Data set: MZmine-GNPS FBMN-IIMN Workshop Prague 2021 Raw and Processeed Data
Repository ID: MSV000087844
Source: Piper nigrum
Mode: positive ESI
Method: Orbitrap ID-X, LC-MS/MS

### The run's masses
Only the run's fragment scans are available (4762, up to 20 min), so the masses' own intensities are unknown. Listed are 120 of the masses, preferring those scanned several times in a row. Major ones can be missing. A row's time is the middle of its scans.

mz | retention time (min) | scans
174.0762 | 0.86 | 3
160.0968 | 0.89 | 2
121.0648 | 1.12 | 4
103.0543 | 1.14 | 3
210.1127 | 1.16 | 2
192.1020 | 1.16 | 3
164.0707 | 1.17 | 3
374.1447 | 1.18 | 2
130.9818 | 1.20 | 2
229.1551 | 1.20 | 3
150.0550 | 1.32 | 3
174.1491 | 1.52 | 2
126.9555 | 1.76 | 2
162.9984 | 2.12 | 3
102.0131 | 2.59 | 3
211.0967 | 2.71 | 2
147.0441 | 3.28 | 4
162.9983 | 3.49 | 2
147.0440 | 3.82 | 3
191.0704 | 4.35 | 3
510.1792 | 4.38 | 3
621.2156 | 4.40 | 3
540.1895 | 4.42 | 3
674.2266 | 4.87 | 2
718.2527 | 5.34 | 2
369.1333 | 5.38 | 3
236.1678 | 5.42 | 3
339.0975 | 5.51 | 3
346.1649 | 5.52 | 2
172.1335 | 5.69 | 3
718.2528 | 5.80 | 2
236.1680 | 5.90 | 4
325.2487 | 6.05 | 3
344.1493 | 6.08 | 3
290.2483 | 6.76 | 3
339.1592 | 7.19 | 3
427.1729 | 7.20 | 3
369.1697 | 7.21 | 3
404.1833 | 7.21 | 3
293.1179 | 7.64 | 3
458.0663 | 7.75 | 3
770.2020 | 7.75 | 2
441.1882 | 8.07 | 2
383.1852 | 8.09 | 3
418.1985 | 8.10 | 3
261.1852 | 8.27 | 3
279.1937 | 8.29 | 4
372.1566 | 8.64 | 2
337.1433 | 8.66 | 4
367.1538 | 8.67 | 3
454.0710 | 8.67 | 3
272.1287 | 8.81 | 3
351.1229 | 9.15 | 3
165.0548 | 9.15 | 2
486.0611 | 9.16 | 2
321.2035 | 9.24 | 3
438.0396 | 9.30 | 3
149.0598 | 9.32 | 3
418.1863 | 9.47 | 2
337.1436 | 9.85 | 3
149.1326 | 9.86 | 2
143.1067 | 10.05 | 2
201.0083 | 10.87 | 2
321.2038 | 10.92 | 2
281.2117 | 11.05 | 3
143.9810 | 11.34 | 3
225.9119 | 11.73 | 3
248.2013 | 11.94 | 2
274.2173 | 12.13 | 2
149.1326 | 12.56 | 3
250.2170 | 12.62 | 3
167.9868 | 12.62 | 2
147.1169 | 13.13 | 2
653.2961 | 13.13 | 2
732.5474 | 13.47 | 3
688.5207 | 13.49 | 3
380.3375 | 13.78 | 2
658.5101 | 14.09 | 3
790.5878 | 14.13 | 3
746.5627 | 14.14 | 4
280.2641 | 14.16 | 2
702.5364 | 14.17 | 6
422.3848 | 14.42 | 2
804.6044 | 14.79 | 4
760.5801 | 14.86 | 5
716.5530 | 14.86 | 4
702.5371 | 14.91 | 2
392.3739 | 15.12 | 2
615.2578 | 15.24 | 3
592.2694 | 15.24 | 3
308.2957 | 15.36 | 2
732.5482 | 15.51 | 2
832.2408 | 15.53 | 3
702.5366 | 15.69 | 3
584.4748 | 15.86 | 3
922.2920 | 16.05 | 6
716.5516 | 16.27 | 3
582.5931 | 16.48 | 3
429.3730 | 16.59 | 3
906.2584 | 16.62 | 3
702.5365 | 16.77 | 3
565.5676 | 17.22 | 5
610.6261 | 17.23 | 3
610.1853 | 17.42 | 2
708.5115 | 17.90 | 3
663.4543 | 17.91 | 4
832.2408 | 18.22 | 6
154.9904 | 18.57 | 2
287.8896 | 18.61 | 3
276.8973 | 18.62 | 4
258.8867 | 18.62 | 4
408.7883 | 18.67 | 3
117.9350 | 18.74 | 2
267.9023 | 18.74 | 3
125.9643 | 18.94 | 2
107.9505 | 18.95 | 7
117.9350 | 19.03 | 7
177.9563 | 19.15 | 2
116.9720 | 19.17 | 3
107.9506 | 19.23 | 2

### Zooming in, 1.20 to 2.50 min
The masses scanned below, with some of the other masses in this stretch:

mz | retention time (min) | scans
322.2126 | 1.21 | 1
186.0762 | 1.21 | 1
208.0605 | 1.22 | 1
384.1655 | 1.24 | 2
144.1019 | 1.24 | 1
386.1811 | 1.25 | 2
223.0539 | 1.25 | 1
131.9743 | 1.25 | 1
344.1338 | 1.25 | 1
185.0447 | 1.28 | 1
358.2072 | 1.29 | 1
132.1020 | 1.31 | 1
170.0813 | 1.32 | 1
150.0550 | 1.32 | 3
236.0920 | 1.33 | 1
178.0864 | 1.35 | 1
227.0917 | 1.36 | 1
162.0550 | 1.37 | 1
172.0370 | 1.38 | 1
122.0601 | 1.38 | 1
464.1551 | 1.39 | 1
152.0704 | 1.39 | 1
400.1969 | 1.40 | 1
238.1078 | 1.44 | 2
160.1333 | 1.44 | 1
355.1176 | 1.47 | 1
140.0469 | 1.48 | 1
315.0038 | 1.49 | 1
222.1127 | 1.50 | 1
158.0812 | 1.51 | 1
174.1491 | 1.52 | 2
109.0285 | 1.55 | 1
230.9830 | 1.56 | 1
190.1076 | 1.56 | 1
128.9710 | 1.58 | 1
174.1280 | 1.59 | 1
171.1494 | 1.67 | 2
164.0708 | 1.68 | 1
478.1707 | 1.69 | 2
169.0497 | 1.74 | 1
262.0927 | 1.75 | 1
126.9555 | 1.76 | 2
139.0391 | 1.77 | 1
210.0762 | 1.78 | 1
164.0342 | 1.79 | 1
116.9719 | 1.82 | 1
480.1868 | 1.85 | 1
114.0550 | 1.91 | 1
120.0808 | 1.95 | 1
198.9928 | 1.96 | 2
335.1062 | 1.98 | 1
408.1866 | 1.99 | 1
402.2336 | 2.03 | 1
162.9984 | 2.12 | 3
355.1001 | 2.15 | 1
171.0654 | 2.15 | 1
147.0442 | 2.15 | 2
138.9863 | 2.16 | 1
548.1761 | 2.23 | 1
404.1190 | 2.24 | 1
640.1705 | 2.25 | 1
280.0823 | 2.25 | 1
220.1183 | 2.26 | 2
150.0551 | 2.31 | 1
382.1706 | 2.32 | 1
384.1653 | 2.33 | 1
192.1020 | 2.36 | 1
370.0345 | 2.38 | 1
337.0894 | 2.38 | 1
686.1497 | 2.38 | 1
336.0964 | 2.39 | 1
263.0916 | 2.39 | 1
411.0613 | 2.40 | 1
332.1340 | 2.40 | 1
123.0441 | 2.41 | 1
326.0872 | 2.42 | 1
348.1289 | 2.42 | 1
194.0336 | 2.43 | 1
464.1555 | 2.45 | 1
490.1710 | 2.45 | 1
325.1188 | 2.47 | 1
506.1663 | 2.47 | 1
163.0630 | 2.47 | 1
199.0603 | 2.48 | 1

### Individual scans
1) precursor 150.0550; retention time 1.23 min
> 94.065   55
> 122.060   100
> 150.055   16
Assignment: The ion is C8H8NO2+.
Peaks:
- 94.065 = C6H8N+ (loss of C2O2)
- 122.060 = C7H8NO+ (loss of CO)
- 150.055 = C8H8NO2+ (precursor)

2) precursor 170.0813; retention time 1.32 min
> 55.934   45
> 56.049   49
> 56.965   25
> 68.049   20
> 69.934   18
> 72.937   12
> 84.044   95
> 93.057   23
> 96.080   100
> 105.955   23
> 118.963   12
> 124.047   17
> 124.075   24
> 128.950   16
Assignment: The ion is C8H12NO3+.
Chance of each structure for C8H11NO3 [M+H]+:
- prop-2-enyl (2S)-5-oxopyrrolidine-2-carboxylate, C=CCOC(=O)C1CCC(=O)N1 (0.10)
- 1-cyclopropyl-5-oxopyrrolidine-2-carboxylic acid, O=C(O)C1CCC(=O)N1C1CC1 (0.08)
- other (0.82)
Peaks:
- 56.049 = C3H6N+ (loss of C5H6O3)
- 68.049 = C4H6N+ (loss of C4H6O3)
- 84.044 = C4H6NO+ (loss of C4H6O2)
- 93.057 = C6H7N+•
- 96.080 = C6H10N+ (loss of C2H2O3)
- 124.075 = C7H10NO+ (loss of CH2O2)

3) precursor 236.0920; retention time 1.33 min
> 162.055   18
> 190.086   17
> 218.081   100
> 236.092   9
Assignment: Ion C12H14NO4+, likely [M+H]+ of C12H13NO4; structure open.
Peaks:
- 162.055 = C9H8NO2+ (loss of C3H6O2)
- 190.086 = C11H12NO2+ (loss of CH2O2)
- 218.081 = C12H12NO3+ (loss of H2O)
- 236.092 = C12H14NO4+ (precursor)

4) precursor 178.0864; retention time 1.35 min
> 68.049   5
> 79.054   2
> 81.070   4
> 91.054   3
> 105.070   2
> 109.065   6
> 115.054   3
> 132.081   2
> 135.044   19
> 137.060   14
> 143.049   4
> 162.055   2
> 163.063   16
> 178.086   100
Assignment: The ion is C10H12NO2+.
Peaks:
- 68.049 = C4H6N+ (loss of C6H6O2)
- 79.054 = C6H7+ (loss of C4H5NO2)
- 81.070 = C6H9+ (loss of C4H3NO2)
- 91.054 = C7H7+ (loss of C3H5NO2)
- 105.070 = C8H9+ (loss of C2H3NO2)
- 109.065 = C7H9O+ (loss of C3H3NO)
- 115.054 = C9H7+ (loss of CH5NO2)
- 132.081 = C9H10N+ (loss of CH2O2)
- 135.044 = C8H7O2+ (loss of C2H5N)
- 137.060 = C8H9O2+ (loss of C2H3N)
- 143.049 = C10H7O+ (loss of H2O + NH3)
- 162.055 = C9H8NO2+ (loss of CH4)
- 163.063 = C9H9NO2+•
- 178.086 = C10H12NO2+ (precursor)

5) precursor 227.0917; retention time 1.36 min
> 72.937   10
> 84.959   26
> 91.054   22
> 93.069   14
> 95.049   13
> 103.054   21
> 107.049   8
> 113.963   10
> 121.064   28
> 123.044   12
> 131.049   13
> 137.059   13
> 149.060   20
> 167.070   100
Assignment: Ion C11H15O5+, likely [M+H]+ of C11H14O5; structure open.
Peaks:
- 91.054 = C7H7+ (loss of C4H8O5)
- 93.069 = C7H9+ (loss of C4H6O5)
- 95.049 = C6H7O+ (loss of C5H8O4)
- 103.054 = C8H7+ (loss of C3H8O5)
- 107.049 = C7H7O+ (loss of C4H8O4)
- 121.064 = C8H9O+ (loss of C3H6O4)
- 123.044 = C7H7O2+ (loss of C4H8O3)
- 131.049 = C9H7O+
- 137.059 = C8H9O2+ (loss of C3H6O3)
- 149.060 = C9H9O2+ (loss of C2H6O3)
- 167.070 = C9H11O3+ (loss of C2H4O2)

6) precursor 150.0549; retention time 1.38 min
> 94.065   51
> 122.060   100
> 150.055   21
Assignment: The ion is C8H8NO2+.
Peaks:
- 94.065 = C6H8N+ (loss of C2O2)
- 122.060 = C7H8NO+ (loss of CO)
- 150.055 = C8H8NO2+ (precursor)

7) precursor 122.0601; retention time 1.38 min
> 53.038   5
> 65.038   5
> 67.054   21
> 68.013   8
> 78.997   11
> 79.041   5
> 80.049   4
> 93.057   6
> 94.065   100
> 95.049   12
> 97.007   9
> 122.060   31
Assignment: The ion is C7H8NO+.
Peaks:
- 53.038 = C4H5+ (loss of C3H3NO)
- 65.038 = C5H5+ (loss of C2H3NO)
- 67.054 = C5H7+ (loss of C2HNO)
- 68.013 = C3H2NO+ (loss of C4H6)
- 80.049 = C5H6N+ (loss of C2H2O)
- 94.065 = C6H8N+ (loss of CO)
- 95.049 = C6H7O+ (loss of HCN)
- 122.060 = C7H8NO+ (precursor)

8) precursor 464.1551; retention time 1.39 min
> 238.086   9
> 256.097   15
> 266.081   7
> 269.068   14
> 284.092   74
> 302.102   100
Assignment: The ion is C22H26NO10+.
Peaks:
- 238.086 = C15H12NO2+
- 256.097 = C15H14NO3+
- 266.081 = C16H12NO3+ (loss of C6H14O7)
- 269.068 = C15H11NO4+•
- 284.092 = C16H14NO4+ (loss of C6H12O6)
- 302.102 = C16H16NO5+ (loss of C6H10O5)

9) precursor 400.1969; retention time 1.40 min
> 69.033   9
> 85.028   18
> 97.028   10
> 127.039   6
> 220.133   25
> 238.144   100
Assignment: The ion is C19H30NO8+.
Peaks:
- 69.033 = C4H5O+
- 85.028 = C4H5O2+
- 97.028 = C5H5O2+
- 127.039 = C6H7O3+
- 220.133 = C13H18NO2+ (loss of C6H12O6)
- 238.144 = C13H20NO3+ (loss of C6H10O5)

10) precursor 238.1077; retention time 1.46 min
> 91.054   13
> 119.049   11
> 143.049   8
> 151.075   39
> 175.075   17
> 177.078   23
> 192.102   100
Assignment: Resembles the [M+H]+ spectrum of 3-Methyl-L-phenylalanine (Cc1cccc(CC(N)C(=O)O)c1, m/z 180.1019); the precursor differs by +C2H2O2. (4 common, 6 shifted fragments) That gives C12H15NO4 ([M+H]+). The formula is firmer than the structure.
Peaks:
- 91.054 = C7H7+ (loss of C5H9NO4)
- 151.075 = C9H11O2+ (loss of C3H5NO2)
- 175.075 = C11H11O2+ (loss of CH5NO2)
- 177.078 = C10H11NO2+•
- 192.102 = C11H14NO2+ (loss of CH2O2)

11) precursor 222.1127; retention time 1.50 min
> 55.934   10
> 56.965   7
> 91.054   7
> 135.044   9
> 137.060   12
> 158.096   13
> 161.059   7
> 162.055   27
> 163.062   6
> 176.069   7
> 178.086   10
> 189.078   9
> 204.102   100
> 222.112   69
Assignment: Ion C12H16NO3+, likely [M+H]+ of C12H15NO3; structure open.
Chance of each structure for C12H15NO3 [M+H]+:
- CC(O)CC1=NCCc2cc(O)c(O)cc21 (in silico) (0.16)
- other (0.84)
Peaks:
- 91.054 = C7H7+ (loss of C5H9NO3)
- 135.044 = C8H7O2+ (loss of C4H9NO)
- 137.060 = C8H9O2+ (loss of C4H7NO)
- 158.096 = C11H12N+ (loss of CH2O2 + H2O)
- 161.059 = C10H9O2+ (loss of C2H7NO)
- 162.055 = C9H8NO2+ (loss of C3H8O)
- 176.069 = C10H10NO2+ (loss of C2H6O)
- 178.086 = C10H12NO2+ (loss of C2H4O)
- 204.102 = C12H14NO2+ (loss of H2O)
- 222.112 = C12H16NO3+ (precursor)

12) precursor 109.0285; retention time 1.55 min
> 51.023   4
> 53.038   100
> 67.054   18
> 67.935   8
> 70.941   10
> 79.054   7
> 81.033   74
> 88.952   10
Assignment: The ion is C6H5O2+.
Chance of each structure:
- 5-Hydroxymethyl-2-furancarboxaldehyde, O=Cc1ccc(CO)o1 as [M+H-H2O]+ (0.41)
- 1,4-benzoquinone, O=C1C=CC(=O)C=C1 as [M+H]+ (0.04)
- other (0.55)
Peaks:
- 51.023 = C4H3+ (loss of C2H2O2)
- 53.038 = C4H5+ (loss of C2O2)
- 81.033 = C5H5O+ (loss of CO)

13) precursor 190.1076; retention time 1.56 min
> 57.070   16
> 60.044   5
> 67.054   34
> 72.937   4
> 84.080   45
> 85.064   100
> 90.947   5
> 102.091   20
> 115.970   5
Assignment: The ion is C8H16NO4+.
Peaks:
- 57.070 = C4H9+ (loss of C4H7NO4)
- 60.044 = C2H6NO+ (loss of C6H10O3)
- 67.054 = C5H7+ (loss of C3H9NO4)
- 84.080 = C5H10N+ (loss of C3H6O4)
- 85.064 = C5H9O+ (loss of C3H7NO3)
- 102.091 = C5H12NO+ (loss of C3H4O3)

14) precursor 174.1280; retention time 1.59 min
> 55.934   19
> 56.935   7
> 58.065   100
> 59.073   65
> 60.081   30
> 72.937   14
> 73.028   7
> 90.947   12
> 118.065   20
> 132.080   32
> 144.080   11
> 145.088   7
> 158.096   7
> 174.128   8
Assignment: The ion is C12H16N+.
Peaks:
- 58.065 = C3H8N+ (loss of C9H8)
- 60.081 = C3H10N+ (loss of C9H6)
- 118.065 = C8H8N+ (loss of C4H8)
- 132.080 = C9H10N+ (loss of C3H6)
- 144.080 = C10H10N+ (loss of C2H6)
- 158.096 = C11H12N+ (loss of CH4)
- 174.128 = C12H16N+ (precursor)

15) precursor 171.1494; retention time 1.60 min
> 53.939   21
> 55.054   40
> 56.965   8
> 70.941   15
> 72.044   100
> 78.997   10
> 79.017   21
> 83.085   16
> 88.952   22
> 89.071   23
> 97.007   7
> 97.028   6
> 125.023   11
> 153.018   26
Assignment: Ion C9H19N2O+, likely [M+H]+ of C9H18N2O; structure open.
Chance of each structure for C9H18N2O [M+H]+:
- 3-Cyclohexyl-1,1-dimethylurea, CN(C)C(=O)NC1CCCCC1 (0.44)
- other (0.56)
Peaks:
- 55.054 = C4H7+ (loss of C5H12N2O)
- 72.044 = C3H6NO+ (loss of C6H13N)
- 79.017 = C5H3O+
- 83.085 = C6H11+ (loss of C3H8N2O)
- 89.071 = C3H9N2O+ (loss of C6H10)

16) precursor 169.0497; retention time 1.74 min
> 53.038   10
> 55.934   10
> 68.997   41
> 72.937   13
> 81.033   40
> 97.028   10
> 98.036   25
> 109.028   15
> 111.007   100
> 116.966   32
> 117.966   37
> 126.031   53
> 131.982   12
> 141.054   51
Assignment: Ion C8H9O4+, likely [M+H]+ of C8H8O4; structure open.
Chance of each structure for C8H8O4 [M+H]+:
- 2,5-Dimethoxy-1,4-benzoquinone, COC1=CC(=O)C(OC)=CC1=O (0.05)
- 2,6-Dimethoxyquinone, COC1=CC(=O)C=C(OC)C1=O (0.05)
- 4,5-dimethoxycyclohexa-3,5-diene-1,2-dione, COC1=CC(=O)C(=O)C=C1OC (0.05)
- 3,5-dimethoxycyclohexa-3,5-diene-1,2-dione, COC1=CC(=O)C(=O)C(OC)=C1 (0.04)
- other (0.81)
Peaks:
- 53.038 = C4H5+ (loss of C4H4O4)
- 68.997 = C3HO2+ (loss of C5H8O2)
- 81.033 = C5H5O+ (loss of C3H4O3)
- 97.028 = C5H5O2+ (loss of C3H4O2)
- 109.028 = C6H5O2+ (loss of C2H4O2)
- 111.007 = C5H3O3+ (loss of C3H6O)
- 126.031 = C6H6O3+•
- 141.054 = C7H9O3+ (loss of CO)

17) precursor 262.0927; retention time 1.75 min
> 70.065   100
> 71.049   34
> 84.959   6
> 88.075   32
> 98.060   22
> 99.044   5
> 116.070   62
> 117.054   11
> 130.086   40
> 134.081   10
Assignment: Ion C10H16NO7+, likely [M+H]+ of C10H15NO7; structure open. Class: Carboxylic acids and derivatives.
Peaks:
- 70.065 = C4H8N+ (loss of C6H8O7)
- 71.049 = C4H7O+ (loss of C6H9NO6)
- 88.075 = C4H10NO+ (loss of C6H6O6)
- 98.060 = C5H8NO+ (loss of C5H8O6)
- 99.044 = C5H7O2+ (loss of C5H9NO5)
- 116.070 = C5H10NO2+ (loss of C5H6O5)
- 117.054 = C5H9O3+ (loss of C5H7NO4)
- 130.086 = C6H12NO2+ (loss of C4H4O5)
- 134.081 = C5H12NO3+ (loss of C5H4O4)

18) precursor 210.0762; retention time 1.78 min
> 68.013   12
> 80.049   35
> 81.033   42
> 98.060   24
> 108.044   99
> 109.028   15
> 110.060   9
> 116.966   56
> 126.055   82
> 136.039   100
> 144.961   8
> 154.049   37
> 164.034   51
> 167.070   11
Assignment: Ion C10H12NO4+, likely [M+H]+ of C10H11NO4; structure open.
Peaks:
- 68.013 = C3H2NO+ (loss of C7H10O3)
- 80.049 = C5H6N+ (loss of C5H6O4)
- 81.033 = C5H5O+ (loss of C5H7NO3)
- 98.060 = C5H8NO+ (loss of C5H4O3)
- 108.044 = C6H6NO+ (loss of C4H6O3)
- 109.028 = C6H5O2+ (loss of C4H7NO2)
- 110.060 = C6H8NO+ (loss of C4H4O3)
- 126.055 = C6H8NO2+ (loss of C4H4O2)
- 136.039 = C7H6NO2+ (loss of C3H6O2)
- 154.049 = C7H8NO3+ (loss of C3H4O)
- 164.034 = C8H6NO3+ (loss of C2H6O)
- 167.070 = C9H11O3+ (loss of HNCO)

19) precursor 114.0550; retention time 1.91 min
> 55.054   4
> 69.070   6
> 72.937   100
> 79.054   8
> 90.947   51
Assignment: Best ion formula, uncertain: C5H8NO2+. Much of the strong signal is not assigned to this ion.

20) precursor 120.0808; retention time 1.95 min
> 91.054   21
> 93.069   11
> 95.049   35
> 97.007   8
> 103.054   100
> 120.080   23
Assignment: The ion is C8H10N+.
Peaks:
- 91.054 = C7H7+ (loss of CH3N)
- 93.069 = C7H9+ (loss of HCN)
- 103.054 = C8H7+ (loss of NH3)
- 120.080 = C8H10N+ (precursor)

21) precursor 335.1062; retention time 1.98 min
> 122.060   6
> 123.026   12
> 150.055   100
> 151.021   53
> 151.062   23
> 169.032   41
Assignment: Best ion formula, uncertain: C16H19N2O4S+.
Peaks:
- 122.060 = C7H8NO+
- 123.026 = C7H7S+
- 150.055 = C8H8NO2+ (loss of C8H11NO2S)
- 151.021 = C8H7OS+ (loss of C8H12N2O3)
- 151.062 = C8H9NO2+•
- 169.032 = C8H9O2S+ (loss of C8H10N2O2)

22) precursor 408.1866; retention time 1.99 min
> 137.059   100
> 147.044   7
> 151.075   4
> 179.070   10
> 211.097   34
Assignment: Ion C17H30NO10+, likely [M+NH4]+ of C17H26O10; structure open.
Peaks:
- 137.059 = C8H9O2+
- 147.044 = C9H7O2+
- 151.075 = C9H11O2+
- 179.070 = C10H11O3+
- 211.097 = C11H15O4+ (loss of C6H15NO6)

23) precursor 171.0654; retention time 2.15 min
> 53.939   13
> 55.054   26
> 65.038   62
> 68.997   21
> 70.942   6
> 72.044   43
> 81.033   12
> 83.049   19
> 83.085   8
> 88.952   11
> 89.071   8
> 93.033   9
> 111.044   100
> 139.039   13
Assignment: Ion C8H11O4+, likely [M+H]+ of C8H10O4; structure open.
Peaks:
- 55.054 = C4H7+ (loss of C4H4O4)
- 65.038 = C5H5+ (loss of C3H6O4)
- 68.997 = C3HO2+ (loss of C5H10O2)
- 81.033 = C5H5O+ (loss of C3H6O3)
- 83.049 = C5H7O+ (loss of C3H4O3)
- 83.085 = C6H11+ (loss of C2O4)
- 93.033 = C6H5O+ (loss of C2H6O3)
- 111.044 = C6H7O2+ (loss of C2H4O2)
- 139.039 = C7H7O3+ (loss of CH4O)

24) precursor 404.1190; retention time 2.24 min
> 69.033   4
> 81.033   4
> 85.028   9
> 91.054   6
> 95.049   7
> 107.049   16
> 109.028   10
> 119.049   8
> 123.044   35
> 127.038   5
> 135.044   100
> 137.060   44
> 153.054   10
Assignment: Level 4: C16H18O11 | [M+NH4]+.
Peaks:
- 69.033 = C4H5O+
- 81.033 = C5H5O+
- 85.028 = C4H5O2+
- 91.054 = C7H7+
- 95.049 = C6H7O+
- 107.049 = C7H7O+
- 109.028 = C6H5O2+
- 119.049 = C8H7O+
- 123.044 = C7H7O2+
- 127.038 = C6H7O3+
- 135.044 = C8H7O2+
- 137.060 = C8H9O2+
- 153.054 = C8H9O3+

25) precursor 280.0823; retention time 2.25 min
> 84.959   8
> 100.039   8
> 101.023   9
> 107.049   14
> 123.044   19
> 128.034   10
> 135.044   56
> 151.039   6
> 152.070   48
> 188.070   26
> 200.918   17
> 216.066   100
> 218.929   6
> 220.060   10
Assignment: The ion is C13H14NO6+.
Peaks:
- 100.039 = C4H6NO2+ (loss of C9H8O4)
- 101.023 = C4H5O3+ (loss of C9H9NO3)
- 107.049 = C7H7O+ (loss of C6H7NO5)
- 123.044 = C7H7O2+ (loss of C6H7NO4)
- 128.034 = C5H6NO3+ (loss of C8H8O3)
- 135.044 = C8H7O2+ (loss of C5H7NO4)
- 151.039 = C8H7O3+ (loss of C5H7NO3)
- 152.070 = C8H10NO2+ (loss of C5H4O4)
- 188.070 = C11H10NO2+ (loss of C2H4O4)
- 216.066 = C12H10NO3+ (loss of CH2O2 + H2O)
- 220.060 = C11H10NO4+ (loss of C2H4O2)

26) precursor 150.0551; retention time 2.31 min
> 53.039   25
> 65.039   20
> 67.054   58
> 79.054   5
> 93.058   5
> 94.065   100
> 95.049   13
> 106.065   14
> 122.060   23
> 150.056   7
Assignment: Pyridoxal, C8H9NO3, [M+H-H2O]+, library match (level 2). SMILES Cc1ncc(CO)c(C=O)c1O.
Peaks:
- 53.039 = C4H5+ (loss of C4H3NO2)
- 65.039 = C5H5+ (loss of C3H3NO2)
- 67.054 = C5H7+ (loss of C3HNO2)
- 79.054 = C6H7+ (loss of C2HNO2)
- 94.065 = C6H8N+ (loss of C2O2)
- 95.049 = C6H7O+ (loss of C2HNO)
- 106.065 = C7H8N+ (loss of CO2)
- 122.060 = C7H8NO+ (loss of CO)
- 150.056 = C8H8NO2+ (precursor)

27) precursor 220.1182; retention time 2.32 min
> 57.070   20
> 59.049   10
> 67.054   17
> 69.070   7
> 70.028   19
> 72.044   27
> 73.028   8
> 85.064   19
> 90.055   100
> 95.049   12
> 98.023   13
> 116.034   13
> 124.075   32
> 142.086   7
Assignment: [M+H]+ of pantothenic acid (C9H17NO5); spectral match. CC(C)(CO)C(O)C(=O)NCCC(=O)O.
Peaks:
- 57.070 = C4H9+ (loss of C5H9NO5)
- 59.049 = C3H7O+ (loss of C6H11NO4)
- 67.054 = C5H7+ (loss of C4H11NO5)
- 69.070 = C5H9+ (loss of C4H9NO5)
- 70.028 = C3H4NO+ (loss of C6H14O4)
- 72.044 = C3H6NO+ (loss of C6H12O4)
- 73.028 = C3H5O2+ (loss of C6H13NO3)
- 85.064 = C5H9O+ (loss of C4H9NO4)
- 90.055 = C3H8NO2+ (loss of C6H10O3)
- 95.049 = C6H7O+
- 98.023 = C4H4NO2+
- 116.034 = C4H6NO3+ from *C(=O)NCCC(=O)O
- 124.075 = C7H10NO+
- 142.086 = C7H12NO2+ (loss of C2H6O3)

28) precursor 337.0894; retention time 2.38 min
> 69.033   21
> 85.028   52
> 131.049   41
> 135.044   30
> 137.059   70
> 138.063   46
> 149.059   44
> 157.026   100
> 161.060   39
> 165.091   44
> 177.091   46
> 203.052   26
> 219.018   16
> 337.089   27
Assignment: The ion is C14H18NaO8+. This ion alone may not settle the call.
Peaks:
- 69.033 = C4H5O+
- 85.028 = C4H5O2+
- 131.049 = C9H7O+
- 135.044 = C8H7O2+
- 137.059 = C8H9O2+
- 149.059 = C9H9O2+ (loss of C5H9NaO6)
- 157.026 = C8H6NaO2+ (loss of C6H12O6)
- 161.060 = C10H9O2+ (loss of C4H9NaO6)
- 165.091 = C10H13O2+ (loss of C4H5NaO6)
- 177.091 = C11H13O2+ (loss of C3H5NaO6)
- 203.052 = C6H12NaO6+ (loss of C8H6O2)
- 337.089 = C14H18NaO8+ (precursor)

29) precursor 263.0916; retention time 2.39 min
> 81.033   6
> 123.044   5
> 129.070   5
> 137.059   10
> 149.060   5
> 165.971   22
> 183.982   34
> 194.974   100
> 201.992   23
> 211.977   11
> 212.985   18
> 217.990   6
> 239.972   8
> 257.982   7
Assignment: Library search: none. No formula scored well. Fragments with one fitting formula: 123.044 C7H7O2+, 81.033 C5H5O+.

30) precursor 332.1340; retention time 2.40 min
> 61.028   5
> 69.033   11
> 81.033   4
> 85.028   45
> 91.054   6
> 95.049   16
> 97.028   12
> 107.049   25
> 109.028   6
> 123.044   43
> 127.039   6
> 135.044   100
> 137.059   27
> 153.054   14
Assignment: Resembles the [M+NH4]+ spectrum of 3-[4-[(2S,3R,4S,5S,6R)-3,4,5-trihydroxy-6-(hydroxymethyl)oxan-2-yl]oxyphenyl]prop-2-enoic acid (O=C(O)C=Cc1ccc(OC2OC(CO)C(O)C(O)C2O)cc1, m/z 344.1340); the precursor differs by -C. (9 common, 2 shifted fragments) Formula C14H18O8, [M+NH4]+. Treat the relationship as a lead only.
Peaks:
- 61.028 = C2H5O2+
- 69.033 = C4H5O+
- 81.033 = C5H5O+
- 85.028 = C4H5O2+
- 91.054 = C7H7+
- 95.049 = C6H7O+
- 97.028 = C5H5O2+
- 107.049 = C7H7O+
- 109.028 = C6H5O2+
- 123.044 = C7H7O2+
- 127.039 = C6H7O3+
- 135.044 = C8H7O2+ (loss of C6H15NO6)

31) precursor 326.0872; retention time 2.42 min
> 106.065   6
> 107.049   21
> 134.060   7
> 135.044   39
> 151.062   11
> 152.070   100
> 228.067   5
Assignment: Best ion formula, uncertain: C14H16NO8+.
Peaks:
- 106.065 = C7H8N+
- 107.049 = C7H7O+
- 134.060 = C8H8NO+ (loss of C6H8O7)
- 135.044 = C8H7O2+ (loss of C6H9NO6)
- 151.062 = C8H9NO2+•
- 152.070 = C8H10NO2+ (loss of C6H6O6)

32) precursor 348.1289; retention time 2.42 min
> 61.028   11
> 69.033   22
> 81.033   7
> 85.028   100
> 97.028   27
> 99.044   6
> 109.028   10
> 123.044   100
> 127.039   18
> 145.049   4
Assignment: Ion C14H22NO9+, likely [M+NH4]+ of C14H18O9; structure open.
Chance of each structure for C14H18O9 [M+NH4]+:
- O=C(O)Cc1ccc(O)c(OC2OC(CO)C(O)C(O)C2O)c1 (0.17)
- O=C(O)Cc1ccc(O)cc1OC1OC(CO)C(O)C(O)C1O (0.15)
- Phenylacetic acid + 2O, O-Hex, O=C(O)Cc1cc(O)ccc1OC1OC(CO)C(O)C(O)C1O (0.05)
- O=C(O)Cc1ccc(OC2OC(CO)C(O)C(O)C2O)c(O)c1 (in silico) (0.05)
- other (0.58)
Peaks:
- 61.028 = C2H5O2+
- 69.033 = C4H5O+
- 81.033 = C5H5O+
- 85.028 = C4H5O2+
- 97.028 = C5H5O2+
- 99.044 = C5H7O2+
- 109.028 = C6H5O2+
- 123.044 = C7H7O2+
- 127.039 = C6H7O3+
- 145.049 = C6H9O4+

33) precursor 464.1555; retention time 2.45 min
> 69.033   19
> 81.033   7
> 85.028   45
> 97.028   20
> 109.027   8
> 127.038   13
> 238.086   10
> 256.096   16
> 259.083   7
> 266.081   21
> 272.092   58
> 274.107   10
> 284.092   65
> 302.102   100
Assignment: The ion is C22H26NO10+.
Peaks:
- 69.033 = C4H5O+
- 81.033 = C5H5O+
- 85.028 = C4H5O2+
- 97.028 = C5H5O2+
- 109.027 = C6H5O2+
- 127.038 = C6H7O3+
- 238.086 = C15H12NO2+
- 256.096 = C15H14NO3+
- 266.081 = C16H12NO3+ (loss of C6H14O7)
- 272.092 = C15H14NO4+ (loss of C7H12O6)
- 274.107 = C15H16NO4+ (loss of C7H10O6)
- 284.092 = C16H14NO4+ (loss of C6H12O6)
- 302.102 = C16H16NO5+ (loss of C6H10O5)

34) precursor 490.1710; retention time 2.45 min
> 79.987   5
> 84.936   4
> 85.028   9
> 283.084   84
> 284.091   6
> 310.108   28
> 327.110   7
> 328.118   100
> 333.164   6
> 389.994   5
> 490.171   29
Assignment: Precursor ion composition C24H28NO10+; no structure assigned.
Peaks:
- 85.028 = C4H5O2+
- 283.084 = C16H13NO4+•
- 284.091 = C16H14NO4+
- 310.108 = C18H16NO4+ (loss of C6H12O6)
- 328.118 = C18H18NO5+ (loss of C6H10O5)
- 490.171 = C24H28NO10+ (precursor)

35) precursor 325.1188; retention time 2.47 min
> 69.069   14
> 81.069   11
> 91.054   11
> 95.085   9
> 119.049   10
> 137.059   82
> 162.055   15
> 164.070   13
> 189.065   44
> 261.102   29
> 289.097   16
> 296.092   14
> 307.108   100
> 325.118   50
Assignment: Tentatively Oc1cc2c(cc1O)C(C1=NCCc3cc(O)c(O)cc31)=NCC2 (C18H16N2O4, [M+H]+).
Chance of each structure for C18H16N2O4 [M+H]+:
- Oc1cc2c(cc1O)C(C1=NCCc3cc(O)c(O)cc31)=NCC2 (0.62)
- other (0.38)
Peaks:
- 69.069 = C5H9+
- 81.069 = C6H9+
- 91.054 = C7H7+
- 95.085 = C7H11+
- 119.049 = C8H7O+
- 137.059 = C8H9O2+ (loss of C10H8N2O2)
- 162.055 = C9H8NO2+ (loss of C9H9NO2)
- 164.070 = C9H10NO2+ (loss of C9H7NO2)
- 189.065 = C10H9N2O2+ (loss of C8H8O2)
- 261.102 = C17H13N2O+ (loss of CH2O2 + H2O)
- 289.097 = C18H13N2O2+ (loss of 2 H2O)
- 296.092 = C17H14NO4+ (loss of CH3N)
- 307.108 = C18H15N2O3+ (loss of H2O)
- 325.118 = C18H17N2O4+ (precursor)

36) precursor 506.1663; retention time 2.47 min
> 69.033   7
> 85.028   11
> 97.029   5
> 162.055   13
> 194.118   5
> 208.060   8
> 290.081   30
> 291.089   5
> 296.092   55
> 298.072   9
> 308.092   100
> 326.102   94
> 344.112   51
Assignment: Ion C24H28NO11+, likely [M+H]+ of C24H27NO11; structure open.
Peaks:
- 69.033 = C4H5O+
- 85.028 = C4H5O2+
- 97.029 = C5H5O2+
- 162.055 = C9H8NO2+
- 194.118 = C11H16NO2+
- 208.060 = C10H10NO4+
- 296.092 = C17H14NO4+
- 308.092 = C18H14NO4+ (loss of C6H14O7)
- 326.102 = C18H16NO5+ (loss of C6H12O6)
- 344.112 = C18H18NO6+ (loss of C6H10O5)

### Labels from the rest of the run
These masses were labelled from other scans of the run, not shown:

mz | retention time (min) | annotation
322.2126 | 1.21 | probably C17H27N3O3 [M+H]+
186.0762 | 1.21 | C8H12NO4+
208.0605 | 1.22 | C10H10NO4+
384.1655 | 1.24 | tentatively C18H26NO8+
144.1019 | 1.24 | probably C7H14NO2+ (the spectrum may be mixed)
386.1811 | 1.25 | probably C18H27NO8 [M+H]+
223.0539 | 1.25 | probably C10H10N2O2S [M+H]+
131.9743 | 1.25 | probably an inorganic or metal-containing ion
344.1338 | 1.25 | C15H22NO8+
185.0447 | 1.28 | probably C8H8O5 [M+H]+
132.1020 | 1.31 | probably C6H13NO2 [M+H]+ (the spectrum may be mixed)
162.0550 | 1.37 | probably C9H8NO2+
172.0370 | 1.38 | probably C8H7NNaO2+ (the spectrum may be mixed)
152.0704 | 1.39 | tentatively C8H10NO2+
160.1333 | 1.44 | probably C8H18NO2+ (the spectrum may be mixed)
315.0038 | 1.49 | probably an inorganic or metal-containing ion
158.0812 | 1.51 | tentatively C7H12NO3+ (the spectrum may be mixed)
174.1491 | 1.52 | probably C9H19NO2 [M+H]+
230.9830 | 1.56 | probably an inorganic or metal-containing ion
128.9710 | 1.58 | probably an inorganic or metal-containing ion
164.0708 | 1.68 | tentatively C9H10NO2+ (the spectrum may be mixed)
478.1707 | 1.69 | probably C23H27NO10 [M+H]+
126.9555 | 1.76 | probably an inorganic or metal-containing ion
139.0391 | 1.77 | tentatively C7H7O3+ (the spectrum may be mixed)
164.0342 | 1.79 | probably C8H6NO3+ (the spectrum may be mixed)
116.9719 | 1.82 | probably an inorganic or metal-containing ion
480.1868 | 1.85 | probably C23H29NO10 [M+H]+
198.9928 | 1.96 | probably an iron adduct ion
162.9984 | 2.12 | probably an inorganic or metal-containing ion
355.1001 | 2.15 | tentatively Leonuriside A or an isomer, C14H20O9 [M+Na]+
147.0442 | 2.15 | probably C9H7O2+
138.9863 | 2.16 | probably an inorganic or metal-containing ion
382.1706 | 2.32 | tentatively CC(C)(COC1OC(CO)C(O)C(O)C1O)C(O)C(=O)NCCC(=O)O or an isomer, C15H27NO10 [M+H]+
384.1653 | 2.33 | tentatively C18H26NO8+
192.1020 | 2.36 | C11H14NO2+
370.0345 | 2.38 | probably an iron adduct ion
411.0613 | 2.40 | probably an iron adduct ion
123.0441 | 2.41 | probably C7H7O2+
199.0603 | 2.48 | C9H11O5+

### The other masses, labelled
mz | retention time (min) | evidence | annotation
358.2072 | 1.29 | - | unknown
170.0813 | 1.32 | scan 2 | C8H12NO3+
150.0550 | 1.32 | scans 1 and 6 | C8H8NO2+
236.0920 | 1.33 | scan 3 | probably C12H13NO4 [M+H]+
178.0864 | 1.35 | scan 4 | C10H12NO2+
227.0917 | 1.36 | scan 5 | probably C11H14O5 [M+H]+
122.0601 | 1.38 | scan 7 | C7H8NO+
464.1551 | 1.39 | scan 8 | C22H26NO10+
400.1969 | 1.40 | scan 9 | C19H30NO8+
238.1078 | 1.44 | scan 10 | probably C12H15NO4 [M+H]+
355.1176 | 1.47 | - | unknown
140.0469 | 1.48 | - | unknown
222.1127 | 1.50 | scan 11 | probably C12H15NO3 [M+H]+
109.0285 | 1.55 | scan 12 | C6H5O2+
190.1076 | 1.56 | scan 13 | C8H16NO4+
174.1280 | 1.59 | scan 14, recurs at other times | C12H16N+ (perhaps background, or a peak's tail)
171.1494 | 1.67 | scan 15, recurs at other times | probably C9H18N2O [M+H]+ (perhaps background, or a peak's tail)
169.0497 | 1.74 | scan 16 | probably C8H8O4 [M+H]+
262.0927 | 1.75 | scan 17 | probably C10H15NO7 [M+H]+
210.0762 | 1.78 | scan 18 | probably C10H11NO4 [M+H]+
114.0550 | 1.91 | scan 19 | tentatively C5H8NO2+ (the spectrum may be mixed)
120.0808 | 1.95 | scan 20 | C8H10N+
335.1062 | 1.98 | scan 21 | tentatively C16H19N2O4S+
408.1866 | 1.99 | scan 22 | probably C17H26O10 [M+NH4]+
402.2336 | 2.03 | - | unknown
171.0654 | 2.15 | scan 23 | probably C8H10O4 [M+H]+
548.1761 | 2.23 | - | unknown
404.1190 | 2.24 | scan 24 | probably C16H18O11 [M+NH4]+
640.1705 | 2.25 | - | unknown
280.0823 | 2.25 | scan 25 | C13H14NO6+
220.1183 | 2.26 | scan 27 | putatively pantothenic acid, C9H17NO5 [M+H]+
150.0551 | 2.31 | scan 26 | putatively Pyridoxal, C8H9NO3 [M+H-H2O]+
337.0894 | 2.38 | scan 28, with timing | probably [M+Na]+ of the molecule that gives 332.1340 (C14H18O8)
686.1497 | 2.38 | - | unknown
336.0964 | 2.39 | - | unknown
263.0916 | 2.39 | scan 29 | unknown
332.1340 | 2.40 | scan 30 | probably C14H18O8 [M+NH4]+
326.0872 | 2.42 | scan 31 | tentatively C14H16NO8+
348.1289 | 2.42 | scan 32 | probably C14H18O9 [M+NH4]+
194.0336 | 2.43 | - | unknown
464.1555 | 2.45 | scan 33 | C22H26NO10+
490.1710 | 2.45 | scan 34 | C24H28NO10+
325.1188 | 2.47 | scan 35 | tentatively Oc1cc2c(cc1O)C(C1=NCCc3cc(O)c(O)cc31)=NCC2, C18H16N2O4 [M+H]+
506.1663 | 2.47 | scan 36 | probably C24H27NO11 [M+H]+
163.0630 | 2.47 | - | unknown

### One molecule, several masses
- At 2.40 min, 2 masses probably come from one molecule, C14H18O8: 332.1340 [M+NH4]+ and 337.0894 [M+Na]+.